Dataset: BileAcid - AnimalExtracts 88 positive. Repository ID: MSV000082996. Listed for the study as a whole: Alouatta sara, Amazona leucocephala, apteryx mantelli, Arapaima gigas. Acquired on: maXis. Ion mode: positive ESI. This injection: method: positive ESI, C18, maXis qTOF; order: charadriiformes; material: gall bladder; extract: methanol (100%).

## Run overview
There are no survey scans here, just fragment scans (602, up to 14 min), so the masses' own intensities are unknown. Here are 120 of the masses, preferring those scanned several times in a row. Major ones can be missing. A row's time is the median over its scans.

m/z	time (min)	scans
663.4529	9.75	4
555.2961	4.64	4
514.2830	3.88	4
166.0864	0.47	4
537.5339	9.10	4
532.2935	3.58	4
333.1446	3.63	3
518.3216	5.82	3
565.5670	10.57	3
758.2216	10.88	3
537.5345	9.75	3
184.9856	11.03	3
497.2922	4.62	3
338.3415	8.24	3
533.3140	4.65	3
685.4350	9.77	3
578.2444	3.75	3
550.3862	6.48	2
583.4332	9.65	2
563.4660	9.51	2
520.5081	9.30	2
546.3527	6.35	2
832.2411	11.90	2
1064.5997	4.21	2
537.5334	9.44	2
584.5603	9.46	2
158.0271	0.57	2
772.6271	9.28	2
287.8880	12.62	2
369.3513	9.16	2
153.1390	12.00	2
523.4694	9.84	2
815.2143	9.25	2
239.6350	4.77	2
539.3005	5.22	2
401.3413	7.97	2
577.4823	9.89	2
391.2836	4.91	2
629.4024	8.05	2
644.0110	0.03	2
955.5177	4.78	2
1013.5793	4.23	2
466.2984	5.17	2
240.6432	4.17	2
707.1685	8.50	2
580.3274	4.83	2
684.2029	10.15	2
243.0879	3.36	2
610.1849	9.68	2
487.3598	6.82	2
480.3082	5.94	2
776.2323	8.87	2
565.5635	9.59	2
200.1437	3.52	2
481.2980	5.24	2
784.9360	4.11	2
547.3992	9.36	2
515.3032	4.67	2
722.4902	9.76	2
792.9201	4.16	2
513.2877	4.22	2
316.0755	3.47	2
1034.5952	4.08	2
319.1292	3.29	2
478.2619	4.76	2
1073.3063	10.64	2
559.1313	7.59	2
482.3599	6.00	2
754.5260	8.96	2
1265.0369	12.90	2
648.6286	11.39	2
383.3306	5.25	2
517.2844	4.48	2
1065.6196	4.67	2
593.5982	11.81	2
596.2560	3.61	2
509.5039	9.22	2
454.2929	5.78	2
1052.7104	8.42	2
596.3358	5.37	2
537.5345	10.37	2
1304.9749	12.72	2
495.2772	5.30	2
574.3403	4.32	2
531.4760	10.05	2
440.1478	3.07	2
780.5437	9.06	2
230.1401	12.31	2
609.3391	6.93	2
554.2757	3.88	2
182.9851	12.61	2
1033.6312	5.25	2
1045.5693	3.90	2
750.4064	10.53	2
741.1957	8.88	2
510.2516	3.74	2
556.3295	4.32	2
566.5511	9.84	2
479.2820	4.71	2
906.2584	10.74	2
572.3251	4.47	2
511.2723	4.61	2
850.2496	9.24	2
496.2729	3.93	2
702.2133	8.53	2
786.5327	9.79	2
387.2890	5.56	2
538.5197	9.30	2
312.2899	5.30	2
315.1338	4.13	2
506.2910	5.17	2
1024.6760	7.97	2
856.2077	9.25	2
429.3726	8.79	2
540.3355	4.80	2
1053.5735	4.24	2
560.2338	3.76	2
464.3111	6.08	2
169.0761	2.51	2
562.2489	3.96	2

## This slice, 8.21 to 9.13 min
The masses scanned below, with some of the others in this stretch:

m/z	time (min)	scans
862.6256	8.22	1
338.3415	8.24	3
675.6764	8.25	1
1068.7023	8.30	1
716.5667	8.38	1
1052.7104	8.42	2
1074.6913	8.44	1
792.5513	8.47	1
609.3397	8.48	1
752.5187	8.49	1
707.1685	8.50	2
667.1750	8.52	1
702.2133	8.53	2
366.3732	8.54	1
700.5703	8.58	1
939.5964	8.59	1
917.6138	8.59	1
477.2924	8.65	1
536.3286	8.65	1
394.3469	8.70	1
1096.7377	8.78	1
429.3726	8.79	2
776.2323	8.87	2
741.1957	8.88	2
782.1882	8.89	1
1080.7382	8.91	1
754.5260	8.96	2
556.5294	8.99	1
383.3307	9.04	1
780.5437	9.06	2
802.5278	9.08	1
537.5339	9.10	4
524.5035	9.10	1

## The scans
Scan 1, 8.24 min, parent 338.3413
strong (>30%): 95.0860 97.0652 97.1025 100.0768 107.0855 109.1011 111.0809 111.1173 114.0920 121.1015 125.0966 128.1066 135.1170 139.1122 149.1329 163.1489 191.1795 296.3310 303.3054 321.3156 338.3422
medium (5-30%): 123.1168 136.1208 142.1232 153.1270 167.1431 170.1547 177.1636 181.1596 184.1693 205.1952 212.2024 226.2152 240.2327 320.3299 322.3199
Ion C22H44NO+, likely [M+H]+ of C22H43NO; structure open.
Peaks: 95.0860: C7H11+; 97.0652: C6H9O+; 107.0855: C8H11+; 109.1011: C8H13+; 111.0809: C7H11O+; 111.1173: C8H15+; 114.0920: C6H12NO+; 121.1015: C9H13+; 123.1168: C9H15+; 125.0966: C8H13O+; 128.1066: C7H14NO+; 135.1170: C10H15+; 139.1122: C9H15O+; 142.1232: C8H16NO+; 149.1329: C11H17+; 153.1270: C10H17O+; 163.1489: C12H19+; 167.1431: C11H19O+; 170.1547: C10H20NO+; 177.1636: C13H21+; 184.1693: C11H22NO+; 240.2327: C15H30NO+ (loss of C7H14); 296.3310: C20H42N+ (loss of C2H2O); 303.3054: C22H39+ (loss of H2O + NH3); 321.3156: C22H41O+ (loss of NH3); 338.3422: C22H44NO+ precursor

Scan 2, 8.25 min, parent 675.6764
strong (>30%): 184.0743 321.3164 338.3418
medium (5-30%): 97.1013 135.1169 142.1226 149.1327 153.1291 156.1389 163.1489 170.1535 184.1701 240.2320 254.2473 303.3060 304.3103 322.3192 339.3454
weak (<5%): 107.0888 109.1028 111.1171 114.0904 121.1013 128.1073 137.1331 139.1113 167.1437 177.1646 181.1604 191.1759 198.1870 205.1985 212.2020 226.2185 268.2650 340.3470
Appears at about the same time as scan 1, and together they fit one molecule, C22H43NO, as [M+H]+ there and [2M+H]+ here. Without that clue: The ion at 338.3418 would be the monomer if this is a proton-bound dimer. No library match. No formula scored well. Small ions: 170.1535 C10H20NO+, 149.1327 C11H17+, 142.1226 C8H16NO+, 135.1169 C10H15+, 97.1013 C7H13+.

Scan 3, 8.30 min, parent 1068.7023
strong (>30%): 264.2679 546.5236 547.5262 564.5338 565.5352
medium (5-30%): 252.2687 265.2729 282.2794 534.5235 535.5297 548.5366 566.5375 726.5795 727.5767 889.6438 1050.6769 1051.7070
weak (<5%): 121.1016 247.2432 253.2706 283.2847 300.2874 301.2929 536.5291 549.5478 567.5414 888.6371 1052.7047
Composition C54H102NO19+; not identified further. Some main peaks are unassigned, so the spectrum may be mixed.

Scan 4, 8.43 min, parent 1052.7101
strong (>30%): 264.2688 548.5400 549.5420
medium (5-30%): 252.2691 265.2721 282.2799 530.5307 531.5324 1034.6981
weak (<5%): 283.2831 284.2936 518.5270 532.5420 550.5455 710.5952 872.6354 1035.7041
Ion C54H102NO18+, likely [M+H]+ of C54H101NO18; structure open. Some main peaks are unassigned, so the spectrum may be mixed.

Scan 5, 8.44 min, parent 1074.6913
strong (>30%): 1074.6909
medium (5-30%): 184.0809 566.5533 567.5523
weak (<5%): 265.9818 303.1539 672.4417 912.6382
Appears at about the same time as scan 4, and the two masses fit one molecule, C54H101NO18, as [M+H]+ there and [M+Na]+ here. That would make the ion C54H101NNaO18+.
Peaks: 184.0809: C5H14NO6+; 912.6382: C48H91NNaO13+; 1074.6909: C54H101NNaO18+ precursor

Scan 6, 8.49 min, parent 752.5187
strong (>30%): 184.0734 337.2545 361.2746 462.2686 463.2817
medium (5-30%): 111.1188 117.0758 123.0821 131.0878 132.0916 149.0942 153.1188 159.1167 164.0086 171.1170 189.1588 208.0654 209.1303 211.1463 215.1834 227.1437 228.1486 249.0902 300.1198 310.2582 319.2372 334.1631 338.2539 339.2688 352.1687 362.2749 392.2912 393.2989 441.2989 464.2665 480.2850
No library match. No formula scored well. Small ions: 171.1170 C13H15+, 159.1167 C12H15+.

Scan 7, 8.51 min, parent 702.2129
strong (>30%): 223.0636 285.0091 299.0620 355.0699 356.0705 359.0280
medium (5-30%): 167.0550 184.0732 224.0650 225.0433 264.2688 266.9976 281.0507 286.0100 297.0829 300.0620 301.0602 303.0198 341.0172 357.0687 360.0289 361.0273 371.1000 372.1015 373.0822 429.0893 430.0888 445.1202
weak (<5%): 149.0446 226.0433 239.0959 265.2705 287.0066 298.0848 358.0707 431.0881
Reads as siloxane background ion.

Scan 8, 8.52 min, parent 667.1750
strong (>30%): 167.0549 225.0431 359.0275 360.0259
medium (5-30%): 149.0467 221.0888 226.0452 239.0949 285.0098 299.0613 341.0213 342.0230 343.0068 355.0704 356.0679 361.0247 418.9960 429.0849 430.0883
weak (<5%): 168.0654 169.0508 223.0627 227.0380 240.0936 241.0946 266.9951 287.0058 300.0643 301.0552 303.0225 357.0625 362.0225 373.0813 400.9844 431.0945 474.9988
Reads as siloxane background ion.

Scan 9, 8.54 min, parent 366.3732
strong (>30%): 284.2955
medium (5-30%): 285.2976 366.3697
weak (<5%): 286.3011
[M+H]+ of C24H47NO; a weak lead is N-cyclohexyloctadecanamide, CCCCCCCCCCCCCCCCCC(=O)NC1CCCCC1 or something close to it.
Peaks: 284.2955: C18H38NO+ (loss of C6H10); 366.3697: C24H48NO+ precursor

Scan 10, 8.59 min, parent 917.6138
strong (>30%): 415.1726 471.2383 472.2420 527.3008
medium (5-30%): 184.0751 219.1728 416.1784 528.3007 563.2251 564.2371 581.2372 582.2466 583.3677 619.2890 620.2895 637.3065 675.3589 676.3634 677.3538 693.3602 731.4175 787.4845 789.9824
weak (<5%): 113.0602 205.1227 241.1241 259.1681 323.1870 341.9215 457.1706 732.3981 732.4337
Best ion formula, uncertain: C56H85O10+. This scan alone may not settle the call.

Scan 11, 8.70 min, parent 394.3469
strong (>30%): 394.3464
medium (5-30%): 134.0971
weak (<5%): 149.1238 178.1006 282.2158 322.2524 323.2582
Tentatively DODPA, CC(C)(C)CC(C)(C)c1ccc(Nc2ccc(C(C)(C)CC(C)(C)C)cc2)cc1 (C28H43N, [M+H]+).
Structure candidates for C28H43N [M+H]+, most likely first: DODPA, CC(C)(C)CC(C)(C)c1ccc(Nc2ccc(C(C)(C)CC(C)(C)C)cc2)cc1: 0.69; CCCCCC(C)(C)c1ccc(Nc2ccc(C(C)(C)CCCCC)cc2)cc1: 0.12; CCC(C)(C)C(C)(C)c1ccc(Nc2ccc(C(C)(C)C(C)(C)CC)cc2)cc1: 0.04; something else: 0.15
Peaks: 134.0971: C9H12N+; 322.2524: C23H32N+ (loss of C5H12); 394.3464: C28H44N+ precursor

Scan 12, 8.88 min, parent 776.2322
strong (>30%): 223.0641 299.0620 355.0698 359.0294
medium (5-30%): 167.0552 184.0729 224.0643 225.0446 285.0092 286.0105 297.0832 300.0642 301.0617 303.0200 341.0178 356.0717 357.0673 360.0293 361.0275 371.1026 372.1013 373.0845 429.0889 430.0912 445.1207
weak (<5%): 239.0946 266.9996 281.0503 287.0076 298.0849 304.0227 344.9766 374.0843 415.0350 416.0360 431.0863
Reads as siloxane background ion.

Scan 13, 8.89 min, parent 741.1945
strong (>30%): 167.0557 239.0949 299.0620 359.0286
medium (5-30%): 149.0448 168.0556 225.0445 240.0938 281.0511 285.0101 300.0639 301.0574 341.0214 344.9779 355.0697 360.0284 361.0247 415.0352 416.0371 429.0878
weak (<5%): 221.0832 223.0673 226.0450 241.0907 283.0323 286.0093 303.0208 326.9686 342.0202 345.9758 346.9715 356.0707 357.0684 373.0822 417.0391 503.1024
Reads as siloxane background ion.

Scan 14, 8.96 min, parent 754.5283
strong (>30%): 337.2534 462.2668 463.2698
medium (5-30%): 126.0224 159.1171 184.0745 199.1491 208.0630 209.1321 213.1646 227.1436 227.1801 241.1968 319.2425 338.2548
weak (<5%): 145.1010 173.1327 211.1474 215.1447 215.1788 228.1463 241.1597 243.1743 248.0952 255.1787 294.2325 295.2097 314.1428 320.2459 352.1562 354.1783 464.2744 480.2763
Ion C42H76NO8S+, likely [M+H]+ of C42H75NO8S; structure open.

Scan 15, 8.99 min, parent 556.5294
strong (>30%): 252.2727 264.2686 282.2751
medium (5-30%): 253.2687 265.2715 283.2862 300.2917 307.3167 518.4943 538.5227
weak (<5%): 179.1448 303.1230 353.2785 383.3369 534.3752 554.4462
Best ion formula, uncertain: C34H70NO4+. The call may need more than this one scan.

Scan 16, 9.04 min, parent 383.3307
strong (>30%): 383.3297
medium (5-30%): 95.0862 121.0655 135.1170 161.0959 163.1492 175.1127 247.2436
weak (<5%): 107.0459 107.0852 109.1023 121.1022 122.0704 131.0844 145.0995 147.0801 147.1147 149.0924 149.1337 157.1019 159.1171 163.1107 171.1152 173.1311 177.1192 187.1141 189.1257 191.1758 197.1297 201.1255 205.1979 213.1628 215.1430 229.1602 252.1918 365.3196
Composition C27H43O+; not identified further. This scan alone may not settle the call.

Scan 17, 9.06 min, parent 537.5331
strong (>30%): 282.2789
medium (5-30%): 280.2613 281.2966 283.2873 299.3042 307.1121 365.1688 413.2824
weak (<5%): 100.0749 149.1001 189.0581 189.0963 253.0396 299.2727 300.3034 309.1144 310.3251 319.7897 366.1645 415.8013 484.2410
Best ion formula, uncertain: C34H69N2O2+. This scan alone may not settle the call.
Structure candidates for C34H68N2O2 [M+H]+, most likely first: N-[2-(hexadecanoylamino)ethyl]hexadecanamide, CCCCCCCCCCCCCCCC(=O)NCCNC(=O)CCCCCCCCCCCCCCC: 0.38; something else: 0.62
Peaks: 100.0749: C5H10NO+; 282.2789: C18H36NO+

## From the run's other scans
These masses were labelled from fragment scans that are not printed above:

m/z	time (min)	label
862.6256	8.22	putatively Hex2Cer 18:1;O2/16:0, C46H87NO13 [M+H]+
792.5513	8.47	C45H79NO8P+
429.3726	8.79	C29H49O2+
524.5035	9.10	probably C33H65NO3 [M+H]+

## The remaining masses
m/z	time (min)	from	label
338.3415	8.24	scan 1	probably C22H43NO [M+H]+
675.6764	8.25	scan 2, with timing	probably [2M+H]+ of the molecule that gives 338.3415 (C22H43NO)
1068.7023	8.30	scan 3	probably C54H102NO19+ (the spectrum may be mixed)
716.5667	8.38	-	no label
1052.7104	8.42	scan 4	probably C54H101NO18 [M+H]+ (the spectrum may be mixed)
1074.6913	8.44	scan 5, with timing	probably [M+Na]+ of the molecule that gives 1052.7104 (C54H101NO18)
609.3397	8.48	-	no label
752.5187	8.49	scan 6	no label
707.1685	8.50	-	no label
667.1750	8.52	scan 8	probably a siloxane background ion
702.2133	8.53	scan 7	probably a siloxane background ion
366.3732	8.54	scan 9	tentatively N-cyclohexyloctadecanamide or an isomer, C24H47NO [M+H]+, usually a lab contaminant
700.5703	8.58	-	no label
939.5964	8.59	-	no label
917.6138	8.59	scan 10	tentatively C56H85O10+
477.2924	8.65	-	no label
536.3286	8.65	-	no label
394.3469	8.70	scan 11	tentatively DODPA, C28H43N [M+H]+, usually a lab contaminant
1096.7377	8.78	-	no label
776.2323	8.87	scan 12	probably a siloxane background ion
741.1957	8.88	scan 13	probably a siloxane background ion
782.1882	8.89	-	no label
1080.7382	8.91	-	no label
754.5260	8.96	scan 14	probably C42H75NO8S [M+H]+
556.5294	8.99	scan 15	tentatively C34H70NO4+
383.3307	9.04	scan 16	probably C27H43O+
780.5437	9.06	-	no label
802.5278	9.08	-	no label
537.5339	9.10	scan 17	tentatively C34H69N2O2+

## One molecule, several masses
- At 8.24 min, 2 masses probably come from one molecule, C22H43NO: 338.3415 [M+H]+ and 675.6764 [2M+H]+.
- At 8.42 min, 2 masses probably come from one molecule, C54H101NO18: 1052.7104 [M+H]+ and 1074.6913 [M+Na]+.